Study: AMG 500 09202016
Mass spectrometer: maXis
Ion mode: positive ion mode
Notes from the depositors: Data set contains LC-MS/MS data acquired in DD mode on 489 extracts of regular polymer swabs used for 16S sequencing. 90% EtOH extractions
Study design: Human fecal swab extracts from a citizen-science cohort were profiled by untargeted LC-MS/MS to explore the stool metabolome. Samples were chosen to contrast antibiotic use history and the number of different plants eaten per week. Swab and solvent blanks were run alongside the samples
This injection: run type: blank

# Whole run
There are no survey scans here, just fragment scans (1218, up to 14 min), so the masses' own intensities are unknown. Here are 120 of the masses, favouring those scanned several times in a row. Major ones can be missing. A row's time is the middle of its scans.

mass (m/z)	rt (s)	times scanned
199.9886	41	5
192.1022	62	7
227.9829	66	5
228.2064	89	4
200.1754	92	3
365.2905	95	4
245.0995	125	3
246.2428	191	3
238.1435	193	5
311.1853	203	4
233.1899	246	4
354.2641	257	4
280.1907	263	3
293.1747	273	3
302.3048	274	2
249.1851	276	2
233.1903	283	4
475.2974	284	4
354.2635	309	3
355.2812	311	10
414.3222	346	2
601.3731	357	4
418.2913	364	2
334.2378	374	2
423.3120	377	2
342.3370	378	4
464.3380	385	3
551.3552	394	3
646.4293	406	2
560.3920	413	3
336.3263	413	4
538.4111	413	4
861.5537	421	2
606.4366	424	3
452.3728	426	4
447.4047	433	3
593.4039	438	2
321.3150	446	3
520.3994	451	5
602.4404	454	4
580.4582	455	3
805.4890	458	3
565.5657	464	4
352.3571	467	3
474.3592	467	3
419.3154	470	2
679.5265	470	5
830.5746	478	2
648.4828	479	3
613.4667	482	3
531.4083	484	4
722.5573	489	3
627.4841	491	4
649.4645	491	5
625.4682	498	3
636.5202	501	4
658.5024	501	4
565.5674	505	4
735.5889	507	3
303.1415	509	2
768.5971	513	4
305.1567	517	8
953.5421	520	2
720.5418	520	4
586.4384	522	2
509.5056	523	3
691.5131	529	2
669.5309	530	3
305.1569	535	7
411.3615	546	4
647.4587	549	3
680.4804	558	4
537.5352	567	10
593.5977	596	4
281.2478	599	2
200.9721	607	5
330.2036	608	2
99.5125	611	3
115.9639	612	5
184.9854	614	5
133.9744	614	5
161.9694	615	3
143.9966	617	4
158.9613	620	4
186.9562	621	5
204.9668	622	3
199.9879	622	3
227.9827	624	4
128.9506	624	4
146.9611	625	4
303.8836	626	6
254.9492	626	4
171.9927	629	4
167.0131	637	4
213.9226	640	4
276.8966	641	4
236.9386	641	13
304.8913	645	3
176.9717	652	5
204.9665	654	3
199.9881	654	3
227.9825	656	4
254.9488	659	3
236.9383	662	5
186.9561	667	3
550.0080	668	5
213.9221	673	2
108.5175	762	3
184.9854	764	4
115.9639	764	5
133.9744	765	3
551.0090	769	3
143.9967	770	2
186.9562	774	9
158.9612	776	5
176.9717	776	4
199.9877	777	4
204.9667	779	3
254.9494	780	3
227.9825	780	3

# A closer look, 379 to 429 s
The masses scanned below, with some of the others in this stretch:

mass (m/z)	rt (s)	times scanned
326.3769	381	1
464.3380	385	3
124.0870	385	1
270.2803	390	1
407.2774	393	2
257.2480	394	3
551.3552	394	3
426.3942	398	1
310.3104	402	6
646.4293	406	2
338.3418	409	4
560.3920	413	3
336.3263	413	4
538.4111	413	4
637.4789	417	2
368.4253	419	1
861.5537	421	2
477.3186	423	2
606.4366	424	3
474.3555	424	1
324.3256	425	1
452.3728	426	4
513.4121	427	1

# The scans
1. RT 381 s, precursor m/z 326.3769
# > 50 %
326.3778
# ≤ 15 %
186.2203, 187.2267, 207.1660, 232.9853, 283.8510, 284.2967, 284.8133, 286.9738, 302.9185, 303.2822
[M]+ of C22H48N; a weak lead is Didecyl-dimethylammonium, CCCCCCCCCC[N+](C)(C)CCCCCCCCCC or something close to it.

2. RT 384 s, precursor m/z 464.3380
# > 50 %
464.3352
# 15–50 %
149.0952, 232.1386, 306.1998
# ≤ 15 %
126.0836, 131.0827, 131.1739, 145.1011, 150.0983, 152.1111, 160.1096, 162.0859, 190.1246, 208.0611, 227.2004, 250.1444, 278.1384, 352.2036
Best ion formula, uncertain: C27H46NO5+.

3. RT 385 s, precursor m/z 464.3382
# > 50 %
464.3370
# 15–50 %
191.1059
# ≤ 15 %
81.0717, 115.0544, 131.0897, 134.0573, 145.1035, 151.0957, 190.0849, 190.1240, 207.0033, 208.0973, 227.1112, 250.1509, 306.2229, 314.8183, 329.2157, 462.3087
Unknown.

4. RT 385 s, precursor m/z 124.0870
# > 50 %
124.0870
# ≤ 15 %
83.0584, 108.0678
Ion formula C6H10N3+; adduct and structure open. A better scan would help confirm this.

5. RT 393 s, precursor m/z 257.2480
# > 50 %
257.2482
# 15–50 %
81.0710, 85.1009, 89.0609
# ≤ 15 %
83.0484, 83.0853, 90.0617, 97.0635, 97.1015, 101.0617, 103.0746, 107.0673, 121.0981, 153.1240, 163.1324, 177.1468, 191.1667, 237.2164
Likely formula C16H32O2 ([M+H]+, ion C16H33O2+).

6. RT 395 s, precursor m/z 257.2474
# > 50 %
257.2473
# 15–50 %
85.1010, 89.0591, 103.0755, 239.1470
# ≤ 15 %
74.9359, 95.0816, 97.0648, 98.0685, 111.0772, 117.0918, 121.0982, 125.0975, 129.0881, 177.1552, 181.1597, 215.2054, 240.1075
Likely formula C16H32O2 ([M+H]+, ion C16H33O2+).

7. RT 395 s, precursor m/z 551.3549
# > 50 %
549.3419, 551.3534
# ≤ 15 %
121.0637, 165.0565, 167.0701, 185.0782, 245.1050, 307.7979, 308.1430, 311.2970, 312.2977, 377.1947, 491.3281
Best ion formula, uncertain: C29H52NaO8+.

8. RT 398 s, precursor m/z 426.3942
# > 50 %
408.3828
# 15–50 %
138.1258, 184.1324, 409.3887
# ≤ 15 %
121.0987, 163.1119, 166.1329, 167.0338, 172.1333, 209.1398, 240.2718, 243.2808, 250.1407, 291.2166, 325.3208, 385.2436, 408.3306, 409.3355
Ion formula C26H52NO3+; adduct and structure open.
Peaks: 163.1119 = C11H15O+; 172.1333 = C9H18NO2+; 184.1324 = C10H18NO2+; 408.3828 = C26H50NO2+ loss of H2O

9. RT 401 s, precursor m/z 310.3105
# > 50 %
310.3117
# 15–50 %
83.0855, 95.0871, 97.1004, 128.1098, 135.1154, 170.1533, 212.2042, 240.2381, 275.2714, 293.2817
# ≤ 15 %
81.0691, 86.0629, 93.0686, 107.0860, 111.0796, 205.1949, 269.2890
Probably FA 20:1 amide, C20H39NO, as [M+H]+.

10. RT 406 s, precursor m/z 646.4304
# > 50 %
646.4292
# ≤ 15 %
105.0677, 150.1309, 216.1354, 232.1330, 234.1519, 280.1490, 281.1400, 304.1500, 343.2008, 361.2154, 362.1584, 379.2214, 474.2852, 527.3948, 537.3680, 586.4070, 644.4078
Mass differences fit C2H4O2 to 586.4070.

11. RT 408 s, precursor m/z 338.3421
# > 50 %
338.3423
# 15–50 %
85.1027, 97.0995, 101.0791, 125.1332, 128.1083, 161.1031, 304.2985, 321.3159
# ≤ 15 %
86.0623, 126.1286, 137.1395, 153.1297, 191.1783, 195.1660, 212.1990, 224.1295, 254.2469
Best ion formula, uncertain: C22H44NO+.

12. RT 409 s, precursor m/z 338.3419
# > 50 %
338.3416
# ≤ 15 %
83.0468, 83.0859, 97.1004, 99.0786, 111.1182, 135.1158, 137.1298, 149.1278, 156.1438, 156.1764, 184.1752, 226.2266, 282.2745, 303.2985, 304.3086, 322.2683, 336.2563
Best ion formula, uncertain: C22H44NO+.

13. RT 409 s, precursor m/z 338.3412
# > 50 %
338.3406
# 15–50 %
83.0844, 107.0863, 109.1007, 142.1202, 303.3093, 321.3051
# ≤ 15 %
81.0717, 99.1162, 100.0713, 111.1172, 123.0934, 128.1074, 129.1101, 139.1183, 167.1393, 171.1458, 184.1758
Best ion formula, uncertain: C22H44NO+.

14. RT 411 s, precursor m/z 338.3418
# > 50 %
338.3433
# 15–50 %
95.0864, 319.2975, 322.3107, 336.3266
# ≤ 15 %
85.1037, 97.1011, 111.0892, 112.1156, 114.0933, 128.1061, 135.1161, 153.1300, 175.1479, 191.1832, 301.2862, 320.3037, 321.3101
Best ion formula, uncertain: C22H44NO+.

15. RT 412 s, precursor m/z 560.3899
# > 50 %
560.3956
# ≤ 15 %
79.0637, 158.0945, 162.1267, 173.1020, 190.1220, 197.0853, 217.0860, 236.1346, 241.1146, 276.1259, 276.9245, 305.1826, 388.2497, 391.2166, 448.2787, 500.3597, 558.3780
Best ion formula, uncertain: C31H55NNaO6+. This ion alone may not settle the call.

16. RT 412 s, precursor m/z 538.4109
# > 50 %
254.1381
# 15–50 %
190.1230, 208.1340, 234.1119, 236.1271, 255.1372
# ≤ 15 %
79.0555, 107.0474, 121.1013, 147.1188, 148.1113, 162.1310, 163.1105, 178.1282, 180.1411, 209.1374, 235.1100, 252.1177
Best ion formula, uncertain: C31H56NO6+.
Peaks: 121.1013 = C9H13+; 148.1113 = C10H14N+; 163.1105 = C11H15O+; 190.1230 = C12H16NO+; 208.1340 = C12H18NO2+; 234.1119 = C13H16NO3+; 235.1100 = C17H15O+; 236.1271 = C13H18NO3+; 254.1381 = C13H20NO4+; 255.1372 = C17H19O2+

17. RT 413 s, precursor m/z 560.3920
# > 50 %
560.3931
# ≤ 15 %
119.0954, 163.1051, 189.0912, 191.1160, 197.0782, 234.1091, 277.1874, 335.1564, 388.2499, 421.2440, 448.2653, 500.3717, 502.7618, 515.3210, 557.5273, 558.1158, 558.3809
Best ion formula, uncertain: C31H55NNaO6+. This ion alone may not settle the call.

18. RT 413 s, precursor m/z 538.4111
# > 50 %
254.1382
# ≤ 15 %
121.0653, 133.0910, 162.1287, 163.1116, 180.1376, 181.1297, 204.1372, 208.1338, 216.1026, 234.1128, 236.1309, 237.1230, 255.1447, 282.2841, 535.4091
Best ion formula, uncertain: C31H56NO6+. A better scan would help confirm this.
Peaks: 121.0653 = C8H9O+; 163.1116 = C11H15O+; 180.1376 = C11H18NO+; 204.1372 = C13H18NO+; 208.1338 = C12H18NO2+; 216.1026 = C13H14NO2+; 234.1128 = C13H16NO3+; 254.1382 = C13H20NO4+

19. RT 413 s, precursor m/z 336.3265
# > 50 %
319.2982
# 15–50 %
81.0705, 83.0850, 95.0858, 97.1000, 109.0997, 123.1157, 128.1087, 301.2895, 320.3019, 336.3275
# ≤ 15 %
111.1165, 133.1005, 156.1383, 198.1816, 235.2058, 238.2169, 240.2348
Tentatively the lipid FA 22:2 amide (C22H41NO, [M+H]+).
Peaks: 81.0705 = C6H9+; 83.0850 = C6H11+; 95.0858 = C7H11+; 97.1000 = C7H13+; 111.1165 = C8H15+; 123.1157 = C9H15+; 133.1005 = C10H13+; 156.1383 = C9H18NO+; 235.2058 = C16H27O+; 238.2169 = C15H28NO+ loss of C7H14; 301.2895 = C22H37+ loss of H2O + NH3; 319.2982 = C22H39O+ loss of NH3; 336.3275 = C22H42NO+ precursor

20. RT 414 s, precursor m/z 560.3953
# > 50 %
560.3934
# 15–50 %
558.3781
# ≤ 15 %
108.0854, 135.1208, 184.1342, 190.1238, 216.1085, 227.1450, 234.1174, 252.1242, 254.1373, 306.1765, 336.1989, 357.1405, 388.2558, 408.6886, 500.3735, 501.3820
Best ion formula, uncertain: C31H55NNaO6+. This ion alone may not settle the call.

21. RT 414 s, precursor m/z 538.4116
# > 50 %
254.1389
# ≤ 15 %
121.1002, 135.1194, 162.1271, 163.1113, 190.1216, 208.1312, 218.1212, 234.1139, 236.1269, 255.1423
Best ion formula, uncertain: C31H56NO6+. A better scan would help confirm this.
Peaks: 121.1002 = C9H13+; 162.1271 = C11H16N+; 163.1113 = C11H15O+; 190.1216 = C12H16NO+; 236.1269 = C13H18NO3+; 254.1389 = C13H20NO4+

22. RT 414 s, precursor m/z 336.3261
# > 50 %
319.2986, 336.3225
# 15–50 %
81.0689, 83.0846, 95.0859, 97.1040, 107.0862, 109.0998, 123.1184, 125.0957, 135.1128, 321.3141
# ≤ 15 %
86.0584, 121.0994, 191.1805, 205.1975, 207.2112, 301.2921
Mass differences fit NH3 to 319.2986. Candidate ion formulas, none certain: C22H42NO+ 0.90. If right, neutral C22H41NO, [M+H]+. Under C22H42NO+: fragment formulas: 319.2986 C22H39O+, 207.2112 C15H27+, 125.0957 C8H13O+, 107.0862 C8H11+, 95.0859 C7H11+, 83.0846 C6H11+, 81.0689 C6H9+.

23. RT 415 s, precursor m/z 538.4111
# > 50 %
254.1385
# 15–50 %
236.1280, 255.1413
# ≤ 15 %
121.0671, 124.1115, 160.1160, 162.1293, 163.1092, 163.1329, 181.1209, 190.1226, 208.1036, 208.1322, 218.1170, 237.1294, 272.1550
Best ion formula, uncertain: C31H56NO6+.
Peaks: 124.1115 = C8H14N+; 181.1209 = C11H17O2+; 190.1226 = C12H16NO+; 208.1322 = C12H18NO2+; 218.1170 = C13H16NO2+; 236.1280 = C13H18NO3+; 254.1385 = C13H20NO4+

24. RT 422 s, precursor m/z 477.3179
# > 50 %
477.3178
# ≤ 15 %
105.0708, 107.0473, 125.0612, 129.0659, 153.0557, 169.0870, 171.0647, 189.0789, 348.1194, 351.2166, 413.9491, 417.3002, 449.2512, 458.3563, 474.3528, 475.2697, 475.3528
Unknown.

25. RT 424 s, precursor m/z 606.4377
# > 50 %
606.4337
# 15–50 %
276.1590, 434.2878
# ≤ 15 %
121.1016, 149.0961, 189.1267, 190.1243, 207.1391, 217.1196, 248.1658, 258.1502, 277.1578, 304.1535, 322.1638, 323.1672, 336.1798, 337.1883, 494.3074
No confident match or formula.

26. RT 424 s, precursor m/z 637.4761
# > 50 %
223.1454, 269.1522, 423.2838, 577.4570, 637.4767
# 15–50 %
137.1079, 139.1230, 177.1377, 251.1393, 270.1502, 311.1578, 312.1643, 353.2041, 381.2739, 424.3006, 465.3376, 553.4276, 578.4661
Mass differences fit C2H4O2 to 577.4570.

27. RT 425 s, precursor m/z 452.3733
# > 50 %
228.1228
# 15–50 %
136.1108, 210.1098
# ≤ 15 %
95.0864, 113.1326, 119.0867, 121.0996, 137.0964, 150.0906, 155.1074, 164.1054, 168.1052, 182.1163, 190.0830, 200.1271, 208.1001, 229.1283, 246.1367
Unassigned.

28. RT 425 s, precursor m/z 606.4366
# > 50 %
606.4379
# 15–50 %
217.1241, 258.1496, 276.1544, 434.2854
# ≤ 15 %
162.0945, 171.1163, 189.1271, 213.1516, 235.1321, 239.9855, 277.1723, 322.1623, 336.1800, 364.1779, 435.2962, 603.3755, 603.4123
No confident match or formula.

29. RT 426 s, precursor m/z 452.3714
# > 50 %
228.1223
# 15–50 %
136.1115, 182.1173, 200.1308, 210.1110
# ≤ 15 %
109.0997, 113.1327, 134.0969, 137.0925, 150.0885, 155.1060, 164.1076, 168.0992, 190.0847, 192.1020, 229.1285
Candidate ion formulas, none certain: C27H50NO4+ 0.29.

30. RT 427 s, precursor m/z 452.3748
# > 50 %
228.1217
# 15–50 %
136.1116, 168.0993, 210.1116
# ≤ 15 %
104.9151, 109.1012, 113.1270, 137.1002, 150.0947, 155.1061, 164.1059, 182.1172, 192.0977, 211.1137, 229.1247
Candidate ion formulas, none certain: C27H50NO4+ 0.62. Under C27H50NO4+: assigned product ions: 228.1217 C11H18NO4+, 210.1116 C11H16NO3+, 182.1172 C10H16NO2+, 164.1059 C10H14NO+, 155.1061 C9H15O2+, 136.1116 C9H14N+, 109.1012 C8H13+.

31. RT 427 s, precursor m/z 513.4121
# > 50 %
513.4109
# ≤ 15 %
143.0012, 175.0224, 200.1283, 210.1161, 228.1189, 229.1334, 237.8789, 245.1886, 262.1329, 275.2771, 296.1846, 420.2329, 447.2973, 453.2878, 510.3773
Best ion formula, uncertain: C28H58NaO6+. This ion alone may not settle the call.

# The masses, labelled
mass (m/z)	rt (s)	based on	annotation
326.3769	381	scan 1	tentatively Didecyl-dimethylammonium or an isomer, C22H48N [M]+, usually a lab contaminant
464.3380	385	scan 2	tentatively C27H46NO5+
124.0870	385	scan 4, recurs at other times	probably C6H10N3+ (perhaps background, or a peak's tail)
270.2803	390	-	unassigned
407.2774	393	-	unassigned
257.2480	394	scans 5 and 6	probably C16H32O2 [M+H]+
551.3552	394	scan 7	tentatively C29H52NaO8+
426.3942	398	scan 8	C26H52NO3+
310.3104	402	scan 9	likely FA 20:1 amide, C20H39NO [M+H]+
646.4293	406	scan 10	unassigned
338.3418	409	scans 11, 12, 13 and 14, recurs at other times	tentatively C22H44NO+ (perhaps background, or a peak's tail)
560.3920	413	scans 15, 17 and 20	tentatively C31H55NNaO6+
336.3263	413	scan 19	tentatively FA 22:2 amide, C22H41NO [M+H]+, usually a lab contaminant
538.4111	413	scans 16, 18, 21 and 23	tentatively C31H56NO6+
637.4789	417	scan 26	unassigned
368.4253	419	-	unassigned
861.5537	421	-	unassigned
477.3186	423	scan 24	unassigned
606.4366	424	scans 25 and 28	unassigned
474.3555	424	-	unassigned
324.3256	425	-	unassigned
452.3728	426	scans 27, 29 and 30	unassigned
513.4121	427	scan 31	tentatively C28H58NaO6+